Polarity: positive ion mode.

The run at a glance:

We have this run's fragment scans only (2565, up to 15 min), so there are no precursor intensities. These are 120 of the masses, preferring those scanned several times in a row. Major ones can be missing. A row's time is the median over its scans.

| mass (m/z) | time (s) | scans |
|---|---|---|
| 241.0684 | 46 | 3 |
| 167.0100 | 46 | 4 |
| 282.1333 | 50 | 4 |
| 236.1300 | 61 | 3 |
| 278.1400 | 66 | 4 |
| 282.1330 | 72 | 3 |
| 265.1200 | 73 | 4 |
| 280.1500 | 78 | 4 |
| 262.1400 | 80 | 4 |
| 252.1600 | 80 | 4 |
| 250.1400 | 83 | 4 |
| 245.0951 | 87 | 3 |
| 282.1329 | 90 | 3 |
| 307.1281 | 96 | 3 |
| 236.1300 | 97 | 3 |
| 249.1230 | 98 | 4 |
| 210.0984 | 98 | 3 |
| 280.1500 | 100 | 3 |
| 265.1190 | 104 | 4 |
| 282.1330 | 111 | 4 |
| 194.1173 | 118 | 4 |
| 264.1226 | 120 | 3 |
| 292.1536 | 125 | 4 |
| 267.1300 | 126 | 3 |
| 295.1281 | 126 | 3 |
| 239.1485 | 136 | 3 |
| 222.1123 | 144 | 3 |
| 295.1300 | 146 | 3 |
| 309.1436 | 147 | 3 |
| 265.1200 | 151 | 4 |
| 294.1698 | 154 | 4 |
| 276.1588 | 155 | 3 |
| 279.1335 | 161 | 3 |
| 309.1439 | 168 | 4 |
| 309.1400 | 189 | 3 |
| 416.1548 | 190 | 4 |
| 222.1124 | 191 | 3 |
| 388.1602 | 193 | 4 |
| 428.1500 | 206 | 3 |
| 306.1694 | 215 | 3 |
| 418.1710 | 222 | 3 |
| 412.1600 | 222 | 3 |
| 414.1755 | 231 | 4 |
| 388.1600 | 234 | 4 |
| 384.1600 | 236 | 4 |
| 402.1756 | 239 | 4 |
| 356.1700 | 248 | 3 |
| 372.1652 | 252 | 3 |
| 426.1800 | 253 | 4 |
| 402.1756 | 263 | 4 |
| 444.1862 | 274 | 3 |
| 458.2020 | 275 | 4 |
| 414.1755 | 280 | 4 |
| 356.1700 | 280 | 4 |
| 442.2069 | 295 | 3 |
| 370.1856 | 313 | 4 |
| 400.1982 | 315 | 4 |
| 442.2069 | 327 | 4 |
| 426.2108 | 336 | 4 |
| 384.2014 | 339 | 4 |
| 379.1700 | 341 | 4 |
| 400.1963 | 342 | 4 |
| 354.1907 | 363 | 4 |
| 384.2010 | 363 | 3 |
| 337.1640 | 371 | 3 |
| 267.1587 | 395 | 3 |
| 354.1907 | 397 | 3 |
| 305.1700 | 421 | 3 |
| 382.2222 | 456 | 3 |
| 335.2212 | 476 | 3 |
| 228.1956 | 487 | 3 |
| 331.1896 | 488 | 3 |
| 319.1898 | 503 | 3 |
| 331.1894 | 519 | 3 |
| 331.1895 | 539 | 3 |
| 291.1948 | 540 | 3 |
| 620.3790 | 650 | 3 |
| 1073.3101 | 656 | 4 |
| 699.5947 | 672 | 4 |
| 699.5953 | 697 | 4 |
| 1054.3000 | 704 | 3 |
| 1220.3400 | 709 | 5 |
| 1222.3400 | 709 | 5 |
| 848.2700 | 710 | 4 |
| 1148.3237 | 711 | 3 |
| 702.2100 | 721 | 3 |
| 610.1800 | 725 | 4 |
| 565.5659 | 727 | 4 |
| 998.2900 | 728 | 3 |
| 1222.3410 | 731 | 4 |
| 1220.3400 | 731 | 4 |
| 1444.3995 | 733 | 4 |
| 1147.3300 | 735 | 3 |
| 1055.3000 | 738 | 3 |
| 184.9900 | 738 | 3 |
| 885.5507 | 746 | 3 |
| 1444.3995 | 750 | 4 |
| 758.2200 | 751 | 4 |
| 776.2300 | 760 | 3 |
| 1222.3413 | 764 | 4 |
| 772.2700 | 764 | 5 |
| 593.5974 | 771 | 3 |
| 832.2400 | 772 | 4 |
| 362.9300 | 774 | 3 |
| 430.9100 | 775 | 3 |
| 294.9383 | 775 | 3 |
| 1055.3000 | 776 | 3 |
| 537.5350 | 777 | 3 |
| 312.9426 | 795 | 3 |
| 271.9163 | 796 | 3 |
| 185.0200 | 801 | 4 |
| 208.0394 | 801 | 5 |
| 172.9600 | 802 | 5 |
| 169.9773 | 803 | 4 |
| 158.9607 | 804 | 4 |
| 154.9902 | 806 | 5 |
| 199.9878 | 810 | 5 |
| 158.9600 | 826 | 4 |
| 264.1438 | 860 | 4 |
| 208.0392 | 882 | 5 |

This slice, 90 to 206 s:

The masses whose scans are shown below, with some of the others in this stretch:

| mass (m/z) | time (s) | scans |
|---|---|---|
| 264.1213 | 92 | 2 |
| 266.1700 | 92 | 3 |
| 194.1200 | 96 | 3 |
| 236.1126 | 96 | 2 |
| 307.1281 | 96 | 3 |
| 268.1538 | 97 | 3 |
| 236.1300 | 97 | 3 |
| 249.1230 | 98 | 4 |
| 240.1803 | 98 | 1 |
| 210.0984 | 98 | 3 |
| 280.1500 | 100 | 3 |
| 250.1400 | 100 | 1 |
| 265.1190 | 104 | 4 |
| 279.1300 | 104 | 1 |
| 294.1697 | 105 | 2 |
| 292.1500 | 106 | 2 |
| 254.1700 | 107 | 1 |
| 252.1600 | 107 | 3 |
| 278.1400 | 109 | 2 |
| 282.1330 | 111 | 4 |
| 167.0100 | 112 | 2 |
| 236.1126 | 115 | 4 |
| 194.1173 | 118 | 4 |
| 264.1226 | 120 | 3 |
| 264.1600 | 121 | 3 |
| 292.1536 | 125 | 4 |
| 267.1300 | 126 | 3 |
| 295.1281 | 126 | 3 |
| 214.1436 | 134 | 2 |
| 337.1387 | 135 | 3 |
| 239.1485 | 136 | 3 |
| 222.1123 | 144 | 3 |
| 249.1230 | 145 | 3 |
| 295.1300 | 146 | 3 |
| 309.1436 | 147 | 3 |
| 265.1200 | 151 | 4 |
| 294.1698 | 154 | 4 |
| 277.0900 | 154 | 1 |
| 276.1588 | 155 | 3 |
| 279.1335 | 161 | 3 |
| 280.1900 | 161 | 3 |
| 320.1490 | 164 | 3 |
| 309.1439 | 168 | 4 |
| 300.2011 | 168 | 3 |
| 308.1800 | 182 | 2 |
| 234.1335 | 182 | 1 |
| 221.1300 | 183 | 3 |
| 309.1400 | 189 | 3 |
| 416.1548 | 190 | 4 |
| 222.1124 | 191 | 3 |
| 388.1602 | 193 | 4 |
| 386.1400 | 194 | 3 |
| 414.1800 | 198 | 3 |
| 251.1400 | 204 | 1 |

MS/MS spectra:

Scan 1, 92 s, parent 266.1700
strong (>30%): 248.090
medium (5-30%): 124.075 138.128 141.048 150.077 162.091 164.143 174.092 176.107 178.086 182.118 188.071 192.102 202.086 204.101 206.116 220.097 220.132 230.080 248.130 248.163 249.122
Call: Fragments with one fitting formula: 164.143 C11H18N+, 138.128 C9H16N+.

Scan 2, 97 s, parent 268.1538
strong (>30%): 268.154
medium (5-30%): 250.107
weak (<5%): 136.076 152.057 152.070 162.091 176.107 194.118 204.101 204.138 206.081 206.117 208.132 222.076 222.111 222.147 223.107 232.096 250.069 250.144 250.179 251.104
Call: Composition C14H22NO4+; not identified further.

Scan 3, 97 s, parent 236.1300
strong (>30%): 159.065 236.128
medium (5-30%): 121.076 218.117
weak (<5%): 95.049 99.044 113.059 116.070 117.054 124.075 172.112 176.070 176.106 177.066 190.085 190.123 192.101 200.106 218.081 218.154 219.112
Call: Best ion formula, uncertain: C13H18NO3+.

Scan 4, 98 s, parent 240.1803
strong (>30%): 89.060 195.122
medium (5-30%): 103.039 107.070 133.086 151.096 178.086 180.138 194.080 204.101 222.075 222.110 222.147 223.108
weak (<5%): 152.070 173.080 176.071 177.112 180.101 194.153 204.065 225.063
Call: Ion C10H26NO5+, likely [M+NH4]+ of C10H22O5; structure open. A better scan would help confirm this.
Fragment ions:
  m/z 195.122 C8H19O5+
  m/z 177.112 C8H17O4+
  m/z 151.096 C6H15O4+
  m/z 107.070 C4H11O3+
  m/z 103.039 C4H7O3+
  m/z 89.060 C4H9O2+

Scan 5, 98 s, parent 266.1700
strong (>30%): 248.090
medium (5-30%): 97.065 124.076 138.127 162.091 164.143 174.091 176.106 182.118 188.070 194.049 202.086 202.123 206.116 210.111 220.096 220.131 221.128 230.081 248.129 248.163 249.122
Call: Fragments with one fitting formula: 164.143 C11H18N+, 138.127 C9H16N+.

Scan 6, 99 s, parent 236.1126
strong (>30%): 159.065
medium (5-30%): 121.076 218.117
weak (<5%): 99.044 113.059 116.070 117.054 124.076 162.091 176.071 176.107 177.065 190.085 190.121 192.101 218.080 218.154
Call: Likely triacetin, CC(=O)OCC(COC(C)=O)OC(C)=O (C9H14O6, [M+NH4]+).
Structure candidates for C9H14O6 [M+NH4]+, most likely first:
  triacetin, CC(=O)OCC(COC(C)=O)OC(C)=O (81%)
  1,1-diacetyloxypropan-2-yl acetate, CC(=O)OC(C)C(OC(C)=O)OC(C)=O (4%)
  none of these (15%)
Fragment ions:
  m/z 159.065 C7H11O4+

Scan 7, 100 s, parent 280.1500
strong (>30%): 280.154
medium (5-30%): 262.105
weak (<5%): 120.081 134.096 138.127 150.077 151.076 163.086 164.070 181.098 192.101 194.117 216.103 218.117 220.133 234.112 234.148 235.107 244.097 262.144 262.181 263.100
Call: Fragments with one fitting formula: 150.077 C6H8N5+, 138.127 C9H16N+.

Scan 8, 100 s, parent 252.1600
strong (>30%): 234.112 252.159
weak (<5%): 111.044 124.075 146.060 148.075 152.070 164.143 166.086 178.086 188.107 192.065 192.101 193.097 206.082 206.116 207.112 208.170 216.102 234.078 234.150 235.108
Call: Best ion formula, uncertain: C14H22NO3+.

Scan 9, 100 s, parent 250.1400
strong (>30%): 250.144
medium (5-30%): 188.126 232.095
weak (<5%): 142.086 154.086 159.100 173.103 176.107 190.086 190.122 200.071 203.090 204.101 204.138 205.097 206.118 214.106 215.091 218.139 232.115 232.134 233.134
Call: Fragments with one fitting formula: 173.103 C6H13N4O2+, 154.086 C8H12NO2+, 142.086 C7H12NO2+.

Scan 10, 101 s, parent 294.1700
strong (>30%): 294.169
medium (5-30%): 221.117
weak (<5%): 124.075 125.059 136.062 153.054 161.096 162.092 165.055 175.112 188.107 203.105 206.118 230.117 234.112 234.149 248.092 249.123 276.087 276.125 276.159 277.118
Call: Best ion formula, uncertain: C16H24NO4+.
Fragment ions:
  m/z 294.169 C16H24NO4+ precursor
  m/z 276.159 C16H22NO3+
  m/z 234.149 C14H20NO2+
  m/z 234.112 C13H16NO3+
  m/z 230.117 C14H16NO2+
  m/z 221.117 C13H17O3+
  m/z 206.118 C12H16NO2+
  m/z 203.105 C13H15O2+
  m/z 188.107 C12H14NO+
  m/z 175.112 C12H15O+
  m/z 165.055 C9H9O3+
  m/z 162.092 C10H12NO+
  m/z 161.096 C11H13O+
  m/z 153.054 C8H9O3+
  m/z 125.059 C7H9O2+
  m/z 124.075 C7H10NO+

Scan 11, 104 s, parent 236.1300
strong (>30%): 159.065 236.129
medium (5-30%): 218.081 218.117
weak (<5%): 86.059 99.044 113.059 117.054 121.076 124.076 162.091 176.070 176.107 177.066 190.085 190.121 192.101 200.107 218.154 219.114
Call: Best ion formula, uncertain: C13H18NO3+.

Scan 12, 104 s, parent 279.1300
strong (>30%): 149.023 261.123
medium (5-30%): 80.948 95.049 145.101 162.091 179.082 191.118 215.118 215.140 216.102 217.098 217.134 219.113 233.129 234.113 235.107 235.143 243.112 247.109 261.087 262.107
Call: Fragments with one fitting formula: 95.049 C6H7O+.

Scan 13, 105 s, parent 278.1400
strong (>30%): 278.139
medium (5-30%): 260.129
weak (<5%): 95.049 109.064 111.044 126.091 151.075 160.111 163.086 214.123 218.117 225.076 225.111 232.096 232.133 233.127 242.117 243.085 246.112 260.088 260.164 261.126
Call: Reads as calcium adduct ion (CaC12H25NO2Na+).

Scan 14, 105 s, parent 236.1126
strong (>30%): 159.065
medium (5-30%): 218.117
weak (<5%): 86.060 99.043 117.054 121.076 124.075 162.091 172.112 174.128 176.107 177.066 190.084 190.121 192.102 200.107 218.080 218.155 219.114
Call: Likely triacetin, CC(=O)OCC(COC(C)=O)OC(C)=O (C9H14O6, [M+NH4]+).
Structure candidates for C9H14O6 [M+NH4]+, most likely first:
  triacetin, CC(=O)OCC(COC(C)=O)OC(C)=O (82%)
  1,1-diacetyloxypropan-2-yl acetate, CC(=O)OC(C)C(OC(C)=O)OC(C)=O (4%)
  none of these (14%)
Fragment ions:
  m/z 159.065 C7H11O4+

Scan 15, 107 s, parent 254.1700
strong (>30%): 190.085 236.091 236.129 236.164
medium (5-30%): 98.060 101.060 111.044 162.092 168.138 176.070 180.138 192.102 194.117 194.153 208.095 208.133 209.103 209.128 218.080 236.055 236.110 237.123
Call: Not annotated.

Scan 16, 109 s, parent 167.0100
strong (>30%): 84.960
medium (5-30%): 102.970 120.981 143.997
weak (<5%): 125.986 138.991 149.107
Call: Reads as calcium adduct ion (CaC3H8N2O2Na+).

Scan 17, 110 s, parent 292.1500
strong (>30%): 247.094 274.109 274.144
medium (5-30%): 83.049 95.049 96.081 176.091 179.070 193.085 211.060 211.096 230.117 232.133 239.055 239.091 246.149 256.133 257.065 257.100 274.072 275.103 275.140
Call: Fragments with one fitting formula: 96.081 C6H10N+, 95.049 C6H7O+, 83.049 C5H7O+.

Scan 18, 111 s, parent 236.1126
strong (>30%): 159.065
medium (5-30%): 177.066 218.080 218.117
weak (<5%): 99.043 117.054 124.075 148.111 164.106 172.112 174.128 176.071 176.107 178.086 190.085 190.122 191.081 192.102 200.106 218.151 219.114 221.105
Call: Likely triacetin, CC(=O)OCC(COC(C)=O)OC(C)=O (C9H14O6, [M+NH4]+).
Structure candidates for C9H14O6 [M+NH4]+, most likely first:
  triacetin, CC(=O)OCC(COC(C)=O)OC(C)=O (81%)
  1,1-diacetyloxypropan-2-yl acetate, CC(=O)OC(C)C(OC(C)=O)OC(C)=O (4%)
  none of these (15%)
Fragment ions:
  m/z 159.065 C7H11O4+

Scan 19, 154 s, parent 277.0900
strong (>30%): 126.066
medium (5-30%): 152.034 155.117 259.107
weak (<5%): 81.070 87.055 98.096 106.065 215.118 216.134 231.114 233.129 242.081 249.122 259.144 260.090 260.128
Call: Fragments with one fitting formula: 126.066 C5H8N3O+.

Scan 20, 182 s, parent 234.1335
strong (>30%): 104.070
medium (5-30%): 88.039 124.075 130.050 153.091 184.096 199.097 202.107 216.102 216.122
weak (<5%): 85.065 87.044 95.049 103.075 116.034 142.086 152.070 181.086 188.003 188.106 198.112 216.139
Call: Tentatively Methyl pantothenate, COC(=O)CCNC(=O)C(O)C(C)(C)CO (C10H19NO5, [M+H]+).
Structure candidates for C10H19NO5 [M+H]+, most likely first:
  Methyl pantothenate, COC(=O)CCNC(=O)C(O)C(C)(C)CO (61%)
  none of these (39%)
Fragment ions:
  m/z 216.122 C10H18NO4+
  m/z 202.107 C9H16NO4+
  m/z 199.097 C10H15O4+
  m/z 184.096 C9H14NO3+
  m/z 181.086 C10H13O3+
  m/z 153.091 C9H13O2+
  m/z 130.050 C5H8NO3+
  m/z 124.075 C7H10NO+
  m/z 104.070 C4H10NO2+
  m/z 88.039 C3H6NO2+
  m/z 87.044 C4H7O2+

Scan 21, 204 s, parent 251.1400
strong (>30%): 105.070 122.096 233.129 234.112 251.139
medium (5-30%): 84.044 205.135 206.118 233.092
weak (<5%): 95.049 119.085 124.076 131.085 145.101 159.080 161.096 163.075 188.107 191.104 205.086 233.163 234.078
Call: Losses from the precursor: NH3 to 234.112, H2O to 233.129, CH2O2 to 205.135, C5H7NO3 to 122.096. Fragments with one fitting formula: 145.101 C11H13+, 131.085 C10H11+, 124.076 C7H10NO+, 122.096 C8H12N+, 119.085 C9H11+, 105.070 C8H9+, 95.049 C6H7O+, 84.044 C4H6NO+. Often a marker: 84.044 (glutamate or glutamine fragment); isomers are possible.

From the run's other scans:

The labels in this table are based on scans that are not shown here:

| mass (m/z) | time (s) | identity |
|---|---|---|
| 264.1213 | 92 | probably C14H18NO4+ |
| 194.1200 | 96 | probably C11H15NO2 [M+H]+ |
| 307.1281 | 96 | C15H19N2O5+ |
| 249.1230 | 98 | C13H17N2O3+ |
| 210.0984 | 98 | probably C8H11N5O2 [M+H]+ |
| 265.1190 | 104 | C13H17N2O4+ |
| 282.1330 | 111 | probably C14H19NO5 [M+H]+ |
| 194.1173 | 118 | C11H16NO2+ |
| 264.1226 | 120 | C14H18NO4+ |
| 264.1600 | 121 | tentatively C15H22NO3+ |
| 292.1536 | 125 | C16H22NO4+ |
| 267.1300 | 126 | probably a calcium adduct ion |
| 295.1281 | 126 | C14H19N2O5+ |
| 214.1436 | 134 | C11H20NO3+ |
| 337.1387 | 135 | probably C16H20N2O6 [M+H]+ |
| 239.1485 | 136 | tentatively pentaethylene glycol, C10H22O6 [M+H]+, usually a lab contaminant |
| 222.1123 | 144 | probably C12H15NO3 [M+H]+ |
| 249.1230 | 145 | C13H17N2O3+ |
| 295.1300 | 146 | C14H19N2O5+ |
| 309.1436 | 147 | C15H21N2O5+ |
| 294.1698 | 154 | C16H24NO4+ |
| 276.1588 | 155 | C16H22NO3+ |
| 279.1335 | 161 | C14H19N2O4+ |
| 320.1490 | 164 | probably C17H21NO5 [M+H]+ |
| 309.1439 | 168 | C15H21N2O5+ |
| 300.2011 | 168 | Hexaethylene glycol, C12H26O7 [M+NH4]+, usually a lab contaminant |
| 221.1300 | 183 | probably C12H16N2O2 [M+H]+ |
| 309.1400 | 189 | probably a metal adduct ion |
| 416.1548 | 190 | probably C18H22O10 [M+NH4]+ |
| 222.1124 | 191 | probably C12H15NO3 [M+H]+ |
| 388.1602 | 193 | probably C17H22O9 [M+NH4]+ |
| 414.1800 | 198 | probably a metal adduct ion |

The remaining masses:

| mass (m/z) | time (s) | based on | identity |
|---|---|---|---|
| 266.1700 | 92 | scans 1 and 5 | no label |
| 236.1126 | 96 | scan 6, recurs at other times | likely triacetin, C9H14O6 [M+NH4]+ (perhaps background, or a peak's tail) |
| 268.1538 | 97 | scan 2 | probably C14H22NO4+ |
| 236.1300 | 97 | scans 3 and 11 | tentatively C13H18NO3+ |
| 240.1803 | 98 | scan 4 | probably C10H22O5 [M+NH4]+ |
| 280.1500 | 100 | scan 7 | no label |
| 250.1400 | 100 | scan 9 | no label |
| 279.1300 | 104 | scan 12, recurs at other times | no label (perhaps background, or a peak's tail) |
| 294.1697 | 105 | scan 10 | tentatively C16H24NO4+ |
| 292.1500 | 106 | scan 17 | no label |
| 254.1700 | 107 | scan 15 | no label |
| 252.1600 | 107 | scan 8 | tentatively C14H22NO3+ |
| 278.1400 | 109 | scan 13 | probably a calcium adduct ion |
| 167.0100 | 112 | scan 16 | probably a calcium adduct ion |
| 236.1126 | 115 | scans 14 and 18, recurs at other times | likely triacetin, C9H14O6 [M+NH4]+ (perhaps background, or a peak's tail) |
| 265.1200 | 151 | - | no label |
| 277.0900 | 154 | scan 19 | no label |
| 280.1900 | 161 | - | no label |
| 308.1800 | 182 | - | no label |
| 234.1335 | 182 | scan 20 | tentatively Methyl pantothenate, C10H19NO5 [M+H]+ |
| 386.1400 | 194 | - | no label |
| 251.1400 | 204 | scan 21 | no label |